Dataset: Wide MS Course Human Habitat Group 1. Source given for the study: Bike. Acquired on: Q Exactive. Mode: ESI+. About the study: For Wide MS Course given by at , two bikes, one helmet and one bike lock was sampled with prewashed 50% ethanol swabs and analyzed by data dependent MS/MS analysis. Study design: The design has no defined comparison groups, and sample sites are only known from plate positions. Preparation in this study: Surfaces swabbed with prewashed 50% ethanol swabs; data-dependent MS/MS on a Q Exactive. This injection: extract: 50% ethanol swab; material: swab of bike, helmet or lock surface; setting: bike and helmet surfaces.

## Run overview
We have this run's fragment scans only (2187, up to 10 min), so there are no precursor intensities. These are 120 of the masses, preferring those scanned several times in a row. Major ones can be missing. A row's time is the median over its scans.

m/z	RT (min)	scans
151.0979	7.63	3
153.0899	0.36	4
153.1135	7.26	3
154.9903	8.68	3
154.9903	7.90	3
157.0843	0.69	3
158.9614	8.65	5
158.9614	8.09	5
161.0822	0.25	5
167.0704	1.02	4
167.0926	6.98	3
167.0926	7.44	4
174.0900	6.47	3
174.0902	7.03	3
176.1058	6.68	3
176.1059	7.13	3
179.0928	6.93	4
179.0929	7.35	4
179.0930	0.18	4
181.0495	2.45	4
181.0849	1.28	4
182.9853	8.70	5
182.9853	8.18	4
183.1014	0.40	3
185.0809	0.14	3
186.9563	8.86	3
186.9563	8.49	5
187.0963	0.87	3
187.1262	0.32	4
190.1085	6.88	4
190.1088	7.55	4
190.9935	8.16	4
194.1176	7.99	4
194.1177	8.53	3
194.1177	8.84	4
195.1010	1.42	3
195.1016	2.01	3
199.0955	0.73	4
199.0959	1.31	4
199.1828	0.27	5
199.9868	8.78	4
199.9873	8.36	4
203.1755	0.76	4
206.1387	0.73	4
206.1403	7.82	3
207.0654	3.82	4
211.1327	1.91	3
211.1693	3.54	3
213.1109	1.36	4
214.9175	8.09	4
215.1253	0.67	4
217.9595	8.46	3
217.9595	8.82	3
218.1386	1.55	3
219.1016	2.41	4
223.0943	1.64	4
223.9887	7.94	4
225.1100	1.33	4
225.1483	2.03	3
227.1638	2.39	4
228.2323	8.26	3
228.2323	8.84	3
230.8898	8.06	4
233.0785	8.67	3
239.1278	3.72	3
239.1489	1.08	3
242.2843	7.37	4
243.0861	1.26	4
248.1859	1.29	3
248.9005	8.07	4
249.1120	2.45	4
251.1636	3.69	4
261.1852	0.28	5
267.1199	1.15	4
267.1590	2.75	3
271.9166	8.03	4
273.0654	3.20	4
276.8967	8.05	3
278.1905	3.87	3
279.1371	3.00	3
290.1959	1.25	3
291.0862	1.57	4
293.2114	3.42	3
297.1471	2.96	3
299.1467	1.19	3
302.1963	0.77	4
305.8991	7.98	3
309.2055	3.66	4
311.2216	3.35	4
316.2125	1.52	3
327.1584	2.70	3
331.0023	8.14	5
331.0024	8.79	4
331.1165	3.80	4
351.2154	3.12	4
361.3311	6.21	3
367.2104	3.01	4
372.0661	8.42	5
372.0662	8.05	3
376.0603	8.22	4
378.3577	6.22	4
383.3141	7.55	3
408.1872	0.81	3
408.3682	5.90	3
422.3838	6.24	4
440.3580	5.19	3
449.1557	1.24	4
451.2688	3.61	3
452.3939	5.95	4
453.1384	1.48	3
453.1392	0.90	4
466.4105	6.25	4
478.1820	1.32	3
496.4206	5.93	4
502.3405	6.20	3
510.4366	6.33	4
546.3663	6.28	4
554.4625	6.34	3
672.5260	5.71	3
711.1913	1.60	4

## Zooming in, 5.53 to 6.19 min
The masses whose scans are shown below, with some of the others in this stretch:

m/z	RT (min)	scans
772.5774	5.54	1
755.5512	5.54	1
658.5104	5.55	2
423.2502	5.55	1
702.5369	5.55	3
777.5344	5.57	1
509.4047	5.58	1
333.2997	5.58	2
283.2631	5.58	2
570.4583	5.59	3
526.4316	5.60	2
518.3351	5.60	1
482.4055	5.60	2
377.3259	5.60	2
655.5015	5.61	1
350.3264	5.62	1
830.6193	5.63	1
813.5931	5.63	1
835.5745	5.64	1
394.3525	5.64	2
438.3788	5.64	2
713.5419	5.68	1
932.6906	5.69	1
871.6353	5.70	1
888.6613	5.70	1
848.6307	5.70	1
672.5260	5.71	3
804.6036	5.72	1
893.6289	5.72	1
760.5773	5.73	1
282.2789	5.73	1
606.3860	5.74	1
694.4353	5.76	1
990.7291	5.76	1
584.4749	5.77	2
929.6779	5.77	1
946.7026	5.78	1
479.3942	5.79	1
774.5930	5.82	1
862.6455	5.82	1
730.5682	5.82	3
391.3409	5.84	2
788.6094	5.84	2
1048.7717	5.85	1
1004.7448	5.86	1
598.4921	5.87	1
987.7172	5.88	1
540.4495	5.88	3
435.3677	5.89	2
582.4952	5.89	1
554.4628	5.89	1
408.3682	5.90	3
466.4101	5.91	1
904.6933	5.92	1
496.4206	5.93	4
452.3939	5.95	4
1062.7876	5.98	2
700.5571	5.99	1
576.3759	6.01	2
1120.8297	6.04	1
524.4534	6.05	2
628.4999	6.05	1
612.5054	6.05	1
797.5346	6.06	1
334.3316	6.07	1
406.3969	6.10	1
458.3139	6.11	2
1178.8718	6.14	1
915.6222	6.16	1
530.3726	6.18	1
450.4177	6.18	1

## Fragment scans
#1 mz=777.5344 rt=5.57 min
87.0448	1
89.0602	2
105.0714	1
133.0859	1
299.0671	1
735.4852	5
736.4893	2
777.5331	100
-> Small ions: 133.0859 C6H13O3+, 89.0602 C4H9O2+.

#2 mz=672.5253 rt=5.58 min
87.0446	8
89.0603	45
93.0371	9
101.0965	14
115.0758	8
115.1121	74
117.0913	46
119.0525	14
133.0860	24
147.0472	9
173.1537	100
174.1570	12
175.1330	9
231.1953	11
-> C34H74NO11+; most likely C34H70O11 as [M+NH4]+. No structure assigned. Estimated probability 0.91.
Possible structures for C34H70O11 [M+NH4]+ (probability): CCCCOC(C)COC(C)COC(C)COC(C)COC(C)COC(C)COC(C)COC(C)COC(C)COC(C)CO (0.15) | CCCCOCC(C)OCC(C)OCC(C)OCC(C)OCC(C)OCC(C)OCC(C)OCC(C)OCC(C)OCC(C)O (in silico) (0.12) | none of these (0.73)
Peak formulas, by exact mass: m/z 87.0446 C4H7O2+ | m/z 89.0603 C4H9O2+ | m/z 101.0965 C6H13O+ | m/z 115.0758 C6H11O2+ | m/z 115.1121 C7H15O+ | m/z 117.0913 C6H13O2+ | m/z 133.0860 C6H13O3+ | m/z 173.1537 C10H21O2+ | m/z 175.1330 C9H19O3+ | m/z 231.1953 C13H27O3+

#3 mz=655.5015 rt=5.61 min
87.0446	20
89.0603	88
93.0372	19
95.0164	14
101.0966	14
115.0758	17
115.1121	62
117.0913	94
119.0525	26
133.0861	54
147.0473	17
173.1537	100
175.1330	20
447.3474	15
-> Small ions: 173.1537 C10H21O2+, 133.0861 C6H13O3+, 117.0913 C6H13O2+, 115.1121 C7H15O+, 115.0758 C6H11O2+, 101.0966 C6H13O+, 89.0603 C4H9O2+, 87.0446 C4H7O2+.

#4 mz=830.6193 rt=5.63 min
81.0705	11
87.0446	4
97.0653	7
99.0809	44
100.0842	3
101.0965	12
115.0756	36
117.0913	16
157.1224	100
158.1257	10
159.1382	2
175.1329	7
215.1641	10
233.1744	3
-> Best ion formula, uncertain: C42H88NO14+. Estimated probability 0.63.
Possible structures for C42H84O14 [M+NH4]+ (probability): C=CCOCC(C)OCC(C)OCC(C)OCC(C)OCC(C)OCC(C)OCC(C)OCC(C)OCC(C)OCC(C)OCC(C)OCC(C)OCC(C)O (in silico) (0.15) | none of these (0.85)
Peak formulas, by exact mass: m/z 81.0705 C6H9+ | m/z 97.0653 C6H9O+ | m/z 99.0809 C6H11O+ | m/z 101.0965 C6H13O+ | m/z 115.0756 C6H11O2+ | m/z 117.0913 C6H13O2+ | m/z 157.1224 C9H17O2+ | m/z 175.1329 C9H19O3+ | m/z 215.1641 C12H23O3+

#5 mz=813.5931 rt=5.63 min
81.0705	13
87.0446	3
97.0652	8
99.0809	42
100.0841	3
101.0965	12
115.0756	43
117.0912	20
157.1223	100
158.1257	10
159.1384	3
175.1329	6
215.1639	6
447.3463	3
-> C42H85O14+; most likely C42H84O14 as [M+H]+. No structure assigned. A better scan would help confirm this. Estimated probability 0.72.
Peak formulas, by exact mass: m/z 81.0705 C6H9+ | m/z 97.0652 C6H9O+ | m/z 99.0809 C6H11O+ | m/z 101.0965 C6H13O+ | m/z 115.0756 C6H11O2+ | m/z 117.0912 C6H13O2+ | m/z 157.1223 C9H17O2+ | m/z 175.1329 C9H19O3+ | m/z 215.1639 C12H23O3+

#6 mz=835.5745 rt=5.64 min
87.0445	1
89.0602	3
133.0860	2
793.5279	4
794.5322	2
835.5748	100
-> Comes out with scan 5, and the two masses fit one molecule, C42H84O14, as [M+H]+ there and [M+Na]+ here. The ion is then C42H84NaO14+.
Peak formulas, by exact mass: m/z 87.0445 C4H7O2+ | m/z 89.0602 C4H9O2+ | m/z 133.0860 C6H13O3+ | m/z 793.5279 C39H78NaO14+ | m/z 835.5748 precursor

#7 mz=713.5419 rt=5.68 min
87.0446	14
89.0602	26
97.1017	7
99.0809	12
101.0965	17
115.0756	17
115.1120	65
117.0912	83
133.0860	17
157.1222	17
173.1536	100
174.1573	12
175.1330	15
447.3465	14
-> Candidate ion formulas, none certain: C37H77O12+, score 0.68. Top candidate: [M+H]+ of C37H76O12. If C37H77O12+: assigned ions: 175.1330 C9H19O3+, 173.1536 C10H21O2+, 157.1222 C9H17O2+, 133.0860 C6H13O3+, 117.0912 C6H13O2+, 115.1120 C7H15O+, 115.0756 C6H11O2+, 101.0965 C6H13O+, 99.0809 C6H11O+, 97.1017 C7H13+, 89.0602 C4H9O2+, 87.0446 C4H7O2+.

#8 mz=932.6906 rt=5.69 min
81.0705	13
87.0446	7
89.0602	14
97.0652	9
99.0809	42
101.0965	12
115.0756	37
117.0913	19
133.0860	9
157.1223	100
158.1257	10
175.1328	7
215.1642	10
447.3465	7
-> Small ions: 157.1223 C9H17O2+, 133.0860 C6H13O3+, 117.0913 C6H13O2+, 115.0756 C6H11O2+, 101.0965 C6H13O+, 99.0809 C6H11O+, 97.0652 C6H9O+, 89.0602 C4H9O2+, 87.0446 C4H7O2+, 81.0705 C6H9+.

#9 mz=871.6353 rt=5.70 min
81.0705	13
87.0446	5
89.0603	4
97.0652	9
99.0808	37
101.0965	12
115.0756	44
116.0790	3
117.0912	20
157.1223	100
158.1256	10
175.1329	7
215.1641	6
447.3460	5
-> Small ions: 157.1223 C9H17O2+, 117.0912 C6H13O2+, 115.0756 C6H11O2+, 101.0965 C6H13O+, 99.0808 C6H11O+, 97.0652 C6H9O+, 81.0705 C6H9+.

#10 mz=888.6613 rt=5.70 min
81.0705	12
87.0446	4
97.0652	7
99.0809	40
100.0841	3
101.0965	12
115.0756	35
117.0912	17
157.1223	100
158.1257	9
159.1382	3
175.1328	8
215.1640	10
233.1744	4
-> Small ions: 157.1223 C9H17O2+, 117.0912 C6H13O2+, 115.0756 C6H11O2+, 101.0965 C6H13O+, 99.0809 C6H11O+, 97.0652 C6H9O+, 81.0705 C6H9+.

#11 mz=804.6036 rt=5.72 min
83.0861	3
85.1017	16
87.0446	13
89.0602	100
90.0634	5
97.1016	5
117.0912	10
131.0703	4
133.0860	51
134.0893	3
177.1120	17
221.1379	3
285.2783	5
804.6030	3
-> C40H86NO14+; most likely C40H82O14 as [M+NH4]+. No structure assigned. Estimated probability 0.93. Likely class: Organooxygen compounds.
Possible structures for C40H82O14 [M+NH4]+ (probability): CCCCCCCCCCCCCCOCCOCCOCCOCCOCCOCCOCCOCCOCCOCCOCCOCCOCCO (0.49) | none of these (0.51)
Peak formulas, by exact mass: m/z 85.1017 C6H13+ | m/z 87.0446 C4H7O2+ | m/z 89.0602 C4H9O2+ | m/z 97.1016 C7H13+ | m/z 117.0912 C6H13O2+ | m/z 133.0860 C6H13O3+ | m/z 177.1120 C8H17O4+ | m/z 285.2783 C18H37O2+ | m/z 804.6030 precursor

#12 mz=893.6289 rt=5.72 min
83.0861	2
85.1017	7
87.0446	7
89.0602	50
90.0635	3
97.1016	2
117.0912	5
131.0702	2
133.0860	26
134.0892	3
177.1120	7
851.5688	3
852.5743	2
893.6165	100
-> Small ions: 133.0860 C6H13O3+, 117.0912 C6H13O2+, 89.0602 C4H9O2+, 87.0446 C4H7O2+, 85.1017 C6H13+.

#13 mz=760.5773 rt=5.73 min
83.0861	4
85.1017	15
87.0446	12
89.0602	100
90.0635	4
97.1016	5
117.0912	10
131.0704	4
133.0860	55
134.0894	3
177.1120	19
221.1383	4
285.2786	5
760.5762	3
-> C38H82NO13+; most likely C38H78O13 as [M+NH4]+. No structure assigned. Estimated probability 0.97. Likely class: Organooxygen compounds.
Peak formulas, by exact mass: m/z 85.1017 C6H13+ | m/z 87.0446 C4H7O2+ | m/z 89.0602 C4H9O2+ | m/z 97.1016 C7H13+ | m/z 117.0912 C6H13O2+ | m/z 133.0860 C6H13O3+ | m/z 177.1120 C8H17O4+ | m/z 221.1383 C10H21O5+ | m/z 285.2786 C18H37O2+ | m/z 760.5762 precursor

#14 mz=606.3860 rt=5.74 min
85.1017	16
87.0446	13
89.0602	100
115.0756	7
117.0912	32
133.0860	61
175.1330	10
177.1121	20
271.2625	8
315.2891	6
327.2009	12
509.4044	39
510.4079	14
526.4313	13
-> C27H60NO11S+; most likely C27H56O11S as [M+NH4]+. No structure assigned. Estimated probability 0.89. Likely class: Organic sulfuric acids and derivatives.
Possible structures for C27H56O11S [M+NH4]+ (probability): CCCCCCCCCCCCCOCCOCCOCCOCCOCCOCCOCCOS(=O)(=O)O (0.47) | none of these (0.53)
Peak formulas, by exact mass: m/z 85.1017 C6H13+ | m/z 87.0446 C4H7O2+ | m/z 89.0602 C4H9O2+ | m/z 115.0756 C6H11O2+ | m/z 117.0912 C6H13O2+ | m/z 133.0860 C6H13O3+ | m/z 175.1330 C9H19O3+ | m/z 177.1121 C8H17O4+ | m/z 271.2625 C17H35O2+ | m/z 315.2891 C19H39O3+ | m/z 327.2009 C14H31O8+ | m/z 509.4044 C27H57O8+

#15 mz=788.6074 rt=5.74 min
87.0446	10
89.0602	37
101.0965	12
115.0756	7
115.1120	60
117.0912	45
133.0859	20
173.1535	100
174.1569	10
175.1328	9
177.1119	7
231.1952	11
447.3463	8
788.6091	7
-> C40H86NO13+; most likely C40H82O13 as [M+NH4]+. No structure assigned. Estimated probability 0.79. Likely class: Organooxygen compounds. A better scan would help confirm this.
Possible structures for C40H82O13 [M+NH4]+ (probability): CCCCOCC(C)OCC(C)OCC(C)OCC(C)OCC(C)OCC(C)OCC(C)OCC(C)OCC(C)OCC(C)OCC(C)OCC(C)O (0.40) | CCCCOC(C)COC(C)COC(C)COC(C)COC(C)COC(C)COC(C)COC(C)COC(C)COC(C)COC(C)COC(C)CO (0.12) | none of these (0.48)
Peak formulas, by exact mass: m/z 87.0446 C4H7O2+ | m/z 89.0602 C4H9O2+ | m/z 101.0965 C6H13O+ | m/z 115.0756 C6H11O2+ | m/z 115.1120 C7H15O+ | m/z 117.0912 C6H13O2+ | m/z 133.0859 C6H13O3+ | m/z 173.1535 C10H21O2+ | m/z 175.1328 C9H19O3+ | m/z 177.1119 C8H17O4+ | m/z 231.1952 C13H27O3+ | m/z 788.6091 precursor

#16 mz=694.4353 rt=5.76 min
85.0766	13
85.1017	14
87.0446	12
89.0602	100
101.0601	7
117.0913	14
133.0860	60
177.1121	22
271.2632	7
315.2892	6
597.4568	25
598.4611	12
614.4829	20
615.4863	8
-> Small ions: 133.0860 C6H13O3+, 117.0913 C6H13O2+, 101.0601 C5H9O2+, 89.0602 C4H9O2+, 87.0446 C4H7O2+, 85.1017 C6H13+, 85.0766 C4H9N2+.

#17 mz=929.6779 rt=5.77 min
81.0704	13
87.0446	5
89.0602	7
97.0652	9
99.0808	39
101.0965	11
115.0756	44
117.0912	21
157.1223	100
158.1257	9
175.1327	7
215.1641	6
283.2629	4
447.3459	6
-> Small ions: 157.1223 C9H17O2+, 117.0912 C6H13O2+, 115.0756 C6H11O2+, 101.0965 C6H13O+, 99.0808 C6H11O+, 97.0652 C6H9O+, 89.0602 C4H9O2+, 87.0446 C4H7O2+, 81.0704 C6H9+.

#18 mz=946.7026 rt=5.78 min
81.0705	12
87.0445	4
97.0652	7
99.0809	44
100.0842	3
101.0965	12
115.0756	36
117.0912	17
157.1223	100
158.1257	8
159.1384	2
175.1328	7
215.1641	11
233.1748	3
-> Best ion formula, uncertain: C48H100NO16+. Estimated probability 0.57.
Possible structures for C48H96O16 [M+NH4]+ (probability): C=CCOCC(C)OCC(C)OCC(C)OCC(C)OCC(C)OCC(C)OCC(C)OCC(C)OCC(C)OCC(C)OCC(C)OCC(C)OCC(C)OCC(C)OCC(C)O (in silico) (0.10) | C=CCOC(C)COC(C)COC(C)COC(C)COC(C)COC(C)COC(C)COC(C)COC(C)COC(C)COC(C)COC(C)COC(C)COC(C)COC(C)CO (in silico) (0.04) | none of these (0.86)
Peak formulas, by exact mass: m/z 81.0705 C6H9+ | m/z 97.0652 C6H9O+ | m/z 99.0809 C6H11O+ | m/z 101.0965 C6H13O+ | m/z 115.0756 C6H11O2+ | m/z 117.0912 C6H13O2+ | m/z 157.1223 C9H17O2+ | m/z 175.1328 C9H19O3+ | m/z 215.1641 C12H23O3+

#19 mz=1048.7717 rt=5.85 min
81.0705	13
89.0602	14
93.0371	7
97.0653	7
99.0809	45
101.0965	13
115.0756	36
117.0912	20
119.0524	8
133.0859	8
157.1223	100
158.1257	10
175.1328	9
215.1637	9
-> Small ions: 157.1223 C9H17O2+, 133.0859 C6H13O3+, 117.0912 C6H13O2+, 115.0756 C6H11O2+, 101.0965 C6H13O+, 99.0809 C6H11O+, 97.0653 C6H9O+, 89.0602 C4H9O2+, 81.0705 C6H9+.

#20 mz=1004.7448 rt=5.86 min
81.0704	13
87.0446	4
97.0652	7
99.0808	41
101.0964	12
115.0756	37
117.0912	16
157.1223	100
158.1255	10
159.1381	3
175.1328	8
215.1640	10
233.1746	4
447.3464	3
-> Small ions: 157.1223 C9H17O2+, 117.0912 C6H13O2+, 115.0756 C6H11O2+, 101.0964 C6H13O+, 99.0808 C6H11O+, 97.0652 C6H9O+, 81.0704 C6H9+.

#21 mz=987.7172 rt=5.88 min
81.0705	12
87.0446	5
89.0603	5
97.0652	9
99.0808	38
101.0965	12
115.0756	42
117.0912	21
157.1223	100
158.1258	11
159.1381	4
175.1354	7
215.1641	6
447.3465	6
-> Small ions: 157.1223 C9H17O2+, 117.0912 C6H13O2+, 115.0756 C6H11O2+, 101.0965 C6H13O+, 99.0808 C6H11O+, 97.0652 C6H9O+, 89.0603 C4H9O2+, 87.0446 C4H7O2+, 81.0705 C6H9+.

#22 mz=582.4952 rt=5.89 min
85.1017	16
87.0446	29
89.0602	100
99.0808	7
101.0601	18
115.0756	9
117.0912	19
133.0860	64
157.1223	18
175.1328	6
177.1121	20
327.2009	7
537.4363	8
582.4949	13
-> C31H68NO8+; most likely C31H64O8 as [M+NH4]+. No structure assigned. Estimated probability 0.77.
Possible structures for C31H64O8 [M+NH4]+ (probability): CCCCCCCCCCCCCCCCCOCCOCCOCCOCCOCCOCCOCCO (0.46) | none of these (0.54)
Peak formulas, by exact mass: m/z 85.1017 C6H13+ | m/z 87.0446 C4H7O2+ | m/z 99.0808 C6H11O+ | m/z 101.0601 C5H9O2+ | m/z 115.0756 C6H11O2+ | m/z 117.0912 C6H13O2+ | m/z 157.1223 C9H17O2+ | m/z 175.1328 C9H19O3+ | m/z 327.2009 C14H31O8+ | m/z 537.4363 C29H61O8+ | m/z 582.4949 precursor

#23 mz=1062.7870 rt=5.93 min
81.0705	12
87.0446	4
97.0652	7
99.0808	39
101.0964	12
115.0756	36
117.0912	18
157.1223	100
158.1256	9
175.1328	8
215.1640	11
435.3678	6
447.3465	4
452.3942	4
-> Small ions: 157.1223 C9H17O2+, 117.0912 C6H13O2+, 115.0756 C6H11O2+, 101.0964 C6H13O+, 99.0808 C6H11O+, 97.0652 C6H9O+, 81.0705 C6H9+.

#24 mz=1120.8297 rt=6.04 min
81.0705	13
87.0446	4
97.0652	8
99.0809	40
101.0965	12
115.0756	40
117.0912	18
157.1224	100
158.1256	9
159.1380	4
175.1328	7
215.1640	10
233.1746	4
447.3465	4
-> Small ions: 157.1224 C9H17O2+, 117.0912 C6H13O2+, 115.0756 C6H11O2+, 101.0965 C6H13O+, 99.0809 C6H11O+, 97.0652 C6H9O+, 81.0705 C6H9+.

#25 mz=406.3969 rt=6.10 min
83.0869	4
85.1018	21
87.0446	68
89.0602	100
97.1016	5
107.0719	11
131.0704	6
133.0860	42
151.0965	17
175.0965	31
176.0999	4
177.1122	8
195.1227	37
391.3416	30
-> Small ions: 151.0965 C6H15O4+, 133.0860 C6H13O3+, 131.0704 C6H11O3+, 89.0602 C4H9O2+, 87.0446 C4H7O2+, 85.1018 C6H13+.

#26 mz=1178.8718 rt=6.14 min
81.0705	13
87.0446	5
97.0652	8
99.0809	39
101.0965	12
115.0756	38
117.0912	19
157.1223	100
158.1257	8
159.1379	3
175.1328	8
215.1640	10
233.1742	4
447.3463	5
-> Small ions: 157.1223 C9H17O2+, 117.0912 C6H13O2+, 115.0756 C6H11O2+, 101.0965 C6H13O+, 99.0809 C6H11O+, 97.0652 C6H9O+, 81.0705 C6H9+.

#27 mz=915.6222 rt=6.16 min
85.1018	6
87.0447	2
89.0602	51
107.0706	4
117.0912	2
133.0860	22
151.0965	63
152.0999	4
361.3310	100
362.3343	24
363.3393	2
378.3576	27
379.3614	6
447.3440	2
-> Small ions: 151.0965 C6H15O4+, 133.0860 C6H13O3+, 89.0602 C4H9O2+, 85.1018 C6H13+.

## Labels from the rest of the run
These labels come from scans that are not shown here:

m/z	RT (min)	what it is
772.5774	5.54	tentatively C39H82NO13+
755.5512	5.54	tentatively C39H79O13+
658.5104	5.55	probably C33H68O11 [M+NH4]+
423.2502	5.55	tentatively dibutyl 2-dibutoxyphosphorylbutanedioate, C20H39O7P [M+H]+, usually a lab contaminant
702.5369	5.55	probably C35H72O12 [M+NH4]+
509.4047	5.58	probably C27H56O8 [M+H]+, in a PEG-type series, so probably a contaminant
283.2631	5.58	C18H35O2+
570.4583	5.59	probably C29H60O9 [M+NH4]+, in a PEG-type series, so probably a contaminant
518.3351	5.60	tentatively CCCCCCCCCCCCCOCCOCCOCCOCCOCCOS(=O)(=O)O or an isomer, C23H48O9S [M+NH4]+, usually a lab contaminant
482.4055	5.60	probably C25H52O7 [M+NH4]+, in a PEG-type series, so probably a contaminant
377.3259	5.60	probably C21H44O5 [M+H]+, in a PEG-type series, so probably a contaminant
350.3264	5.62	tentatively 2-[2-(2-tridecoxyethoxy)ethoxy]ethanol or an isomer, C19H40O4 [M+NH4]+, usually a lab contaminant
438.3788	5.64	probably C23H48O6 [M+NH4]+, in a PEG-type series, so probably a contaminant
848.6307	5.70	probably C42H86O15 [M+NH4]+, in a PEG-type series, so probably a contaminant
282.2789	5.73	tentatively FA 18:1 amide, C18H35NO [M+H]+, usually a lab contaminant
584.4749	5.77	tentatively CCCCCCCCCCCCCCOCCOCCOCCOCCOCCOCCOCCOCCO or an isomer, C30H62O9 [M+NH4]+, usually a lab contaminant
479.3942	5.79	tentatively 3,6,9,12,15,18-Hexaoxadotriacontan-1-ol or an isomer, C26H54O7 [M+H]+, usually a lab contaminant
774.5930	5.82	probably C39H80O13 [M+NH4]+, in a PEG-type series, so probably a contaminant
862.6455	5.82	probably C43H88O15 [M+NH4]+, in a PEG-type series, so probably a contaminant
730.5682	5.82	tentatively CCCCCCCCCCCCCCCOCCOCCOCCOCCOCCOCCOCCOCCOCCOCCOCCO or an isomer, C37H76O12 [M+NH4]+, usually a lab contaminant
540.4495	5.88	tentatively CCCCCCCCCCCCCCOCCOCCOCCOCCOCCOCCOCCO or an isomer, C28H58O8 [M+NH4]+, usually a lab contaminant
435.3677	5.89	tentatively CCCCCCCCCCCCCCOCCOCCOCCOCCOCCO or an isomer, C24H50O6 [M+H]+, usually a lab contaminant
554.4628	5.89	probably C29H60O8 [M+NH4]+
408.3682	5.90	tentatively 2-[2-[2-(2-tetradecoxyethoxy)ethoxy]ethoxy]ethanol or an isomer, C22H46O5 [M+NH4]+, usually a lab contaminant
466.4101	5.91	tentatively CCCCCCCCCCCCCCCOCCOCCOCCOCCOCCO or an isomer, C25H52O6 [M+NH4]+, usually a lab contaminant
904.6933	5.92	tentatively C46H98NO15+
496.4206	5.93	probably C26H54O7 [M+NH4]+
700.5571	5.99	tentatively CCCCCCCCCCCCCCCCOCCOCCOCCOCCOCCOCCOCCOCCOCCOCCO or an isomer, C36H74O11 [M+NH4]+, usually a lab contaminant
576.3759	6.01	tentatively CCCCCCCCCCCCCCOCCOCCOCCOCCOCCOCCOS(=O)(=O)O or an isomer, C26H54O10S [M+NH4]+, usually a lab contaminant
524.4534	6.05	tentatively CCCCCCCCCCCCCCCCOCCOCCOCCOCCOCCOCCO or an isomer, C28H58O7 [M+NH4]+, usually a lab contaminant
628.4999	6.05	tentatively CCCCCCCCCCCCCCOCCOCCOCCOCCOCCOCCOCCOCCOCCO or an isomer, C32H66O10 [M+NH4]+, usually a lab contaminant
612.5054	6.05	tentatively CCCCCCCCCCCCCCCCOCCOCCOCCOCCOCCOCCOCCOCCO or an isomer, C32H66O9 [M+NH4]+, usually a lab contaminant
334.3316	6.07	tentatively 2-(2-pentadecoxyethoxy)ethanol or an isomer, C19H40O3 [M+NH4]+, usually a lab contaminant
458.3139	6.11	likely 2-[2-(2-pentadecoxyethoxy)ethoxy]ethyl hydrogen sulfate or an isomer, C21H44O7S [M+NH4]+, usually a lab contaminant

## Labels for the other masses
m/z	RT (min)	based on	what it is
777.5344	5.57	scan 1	unassigned
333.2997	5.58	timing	probably [M+H]+ of the molecule that gives 350.3264 (tentatively 2-[2-(2-tridecoxyethoxy)ethoxy]ethanol or an isomer), usually a lab contaminant
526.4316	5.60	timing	probably [M+NH4]+ of the molecule that gives 509.4047 (C27H56O8), in a PEG-type series, so probably a contaminant
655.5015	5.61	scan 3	unassigned
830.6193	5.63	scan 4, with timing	probably [M+NH4]+ of the molecule that gives 813.5931 (C42H84O14)
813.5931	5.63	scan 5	probably C42H84O14 [M+H]+
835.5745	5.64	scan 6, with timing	probably [M+Na]+ of the molecule that gives 813.5931 (C42H84O14)
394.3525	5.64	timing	probably [M+NH4]+ of the molecule that gives 377.3259 (C21H44O5), in a PEG-type series, so probably a contaminant
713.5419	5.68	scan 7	unassigned
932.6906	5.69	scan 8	unassigned
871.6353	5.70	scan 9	unassigned
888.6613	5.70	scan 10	unassigned
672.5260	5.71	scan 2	probably C34H70O11 [M+NH4]+, in a PEG-type series, so probably a contaminant
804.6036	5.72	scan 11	probably C40H82O14 [M+NH4]+, in a PEG-type series, so probably a contaminant
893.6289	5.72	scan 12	unassigned
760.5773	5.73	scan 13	probably C38H78O13 [M+NH4]+, in a PEG-type series, so probably a contaminant
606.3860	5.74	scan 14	probably C27H56O11S [M+NH4]+
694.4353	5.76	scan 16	unassigned
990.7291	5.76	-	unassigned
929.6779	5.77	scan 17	unassigned
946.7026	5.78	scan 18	tentatively C48H100NO16+
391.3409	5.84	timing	probably [M+H]+ of the molecule that gives 408.3682 (C22H46O5), usually a lab contaminant
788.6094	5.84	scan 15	probably C40H82O13 [M+NH4]+
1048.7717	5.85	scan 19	unassigned
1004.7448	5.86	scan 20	unassigned
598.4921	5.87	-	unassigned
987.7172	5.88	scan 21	unassigned
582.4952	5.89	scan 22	probably C31H64O8 [M+NH4]+
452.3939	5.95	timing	probably [M+NH4]+ of the molecule that gives 435.3677 (tentatively CCCCCCCCCCCCCCOCCOCCOCCOCCOCCO or an isomer), usually a lab contaminant
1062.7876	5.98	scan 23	unassigned
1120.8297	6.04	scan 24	unassigned
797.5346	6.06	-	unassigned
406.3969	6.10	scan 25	unassigned
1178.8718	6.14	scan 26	unassigned
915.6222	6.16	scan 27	unassigned
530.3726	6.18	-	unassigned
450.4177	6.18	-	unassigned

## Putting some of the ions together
- At 5.58 min, 2 masses probably come from one molecule, C27H56O8, in a PEG-type series, so probably a contaminant: 509.4047 [M+H]+ and 526.4316 [M+NH4]+.
- At 5.60 min, 2 masses probably come from one molecule, C21H44O5, in a PEG-type series, so probably a contaminant: 377.3259 [M+H]+ and 394.3525 [M+NH4]+.
- At 5.62 min, 2 masses probably come from one molecule, tentatively 2-[2-(2-tridecoxyethoxy)ethoxy]ethanol or an isomer (C19H40O4), usually a lab contaminant: 350.3264 [M+NH4]+ and 333.2997 [M+H]+.
- At 5.63 min, 3 masses probably come from one molecule, C42H84O14: 813.5931 [M+H]+, 835.5745 [M+Na]+ and 830.6193 [M+NH4]+.
- At 5.89 min, 2 masses probably come from one molecule, tentatively CCCCCCCCCCCCCCOCCOCCOCCOCCOCCO or an isomer (C24H50O6), usually a lab contaminant: 435.3677 [M+H]+ and 452.3939 [M+NH4]+.
- At 5.90 min, 2 masses probably come from one molecule, tentatively 2-[2-[2-(2-tetradecoxyethoxy)ethoxy]ethoxy]ethanol or an isomer (C22H46O5), usually a lab contaminant: 408.3682 [M+NH4]+ and 391.3409 [M+H]+.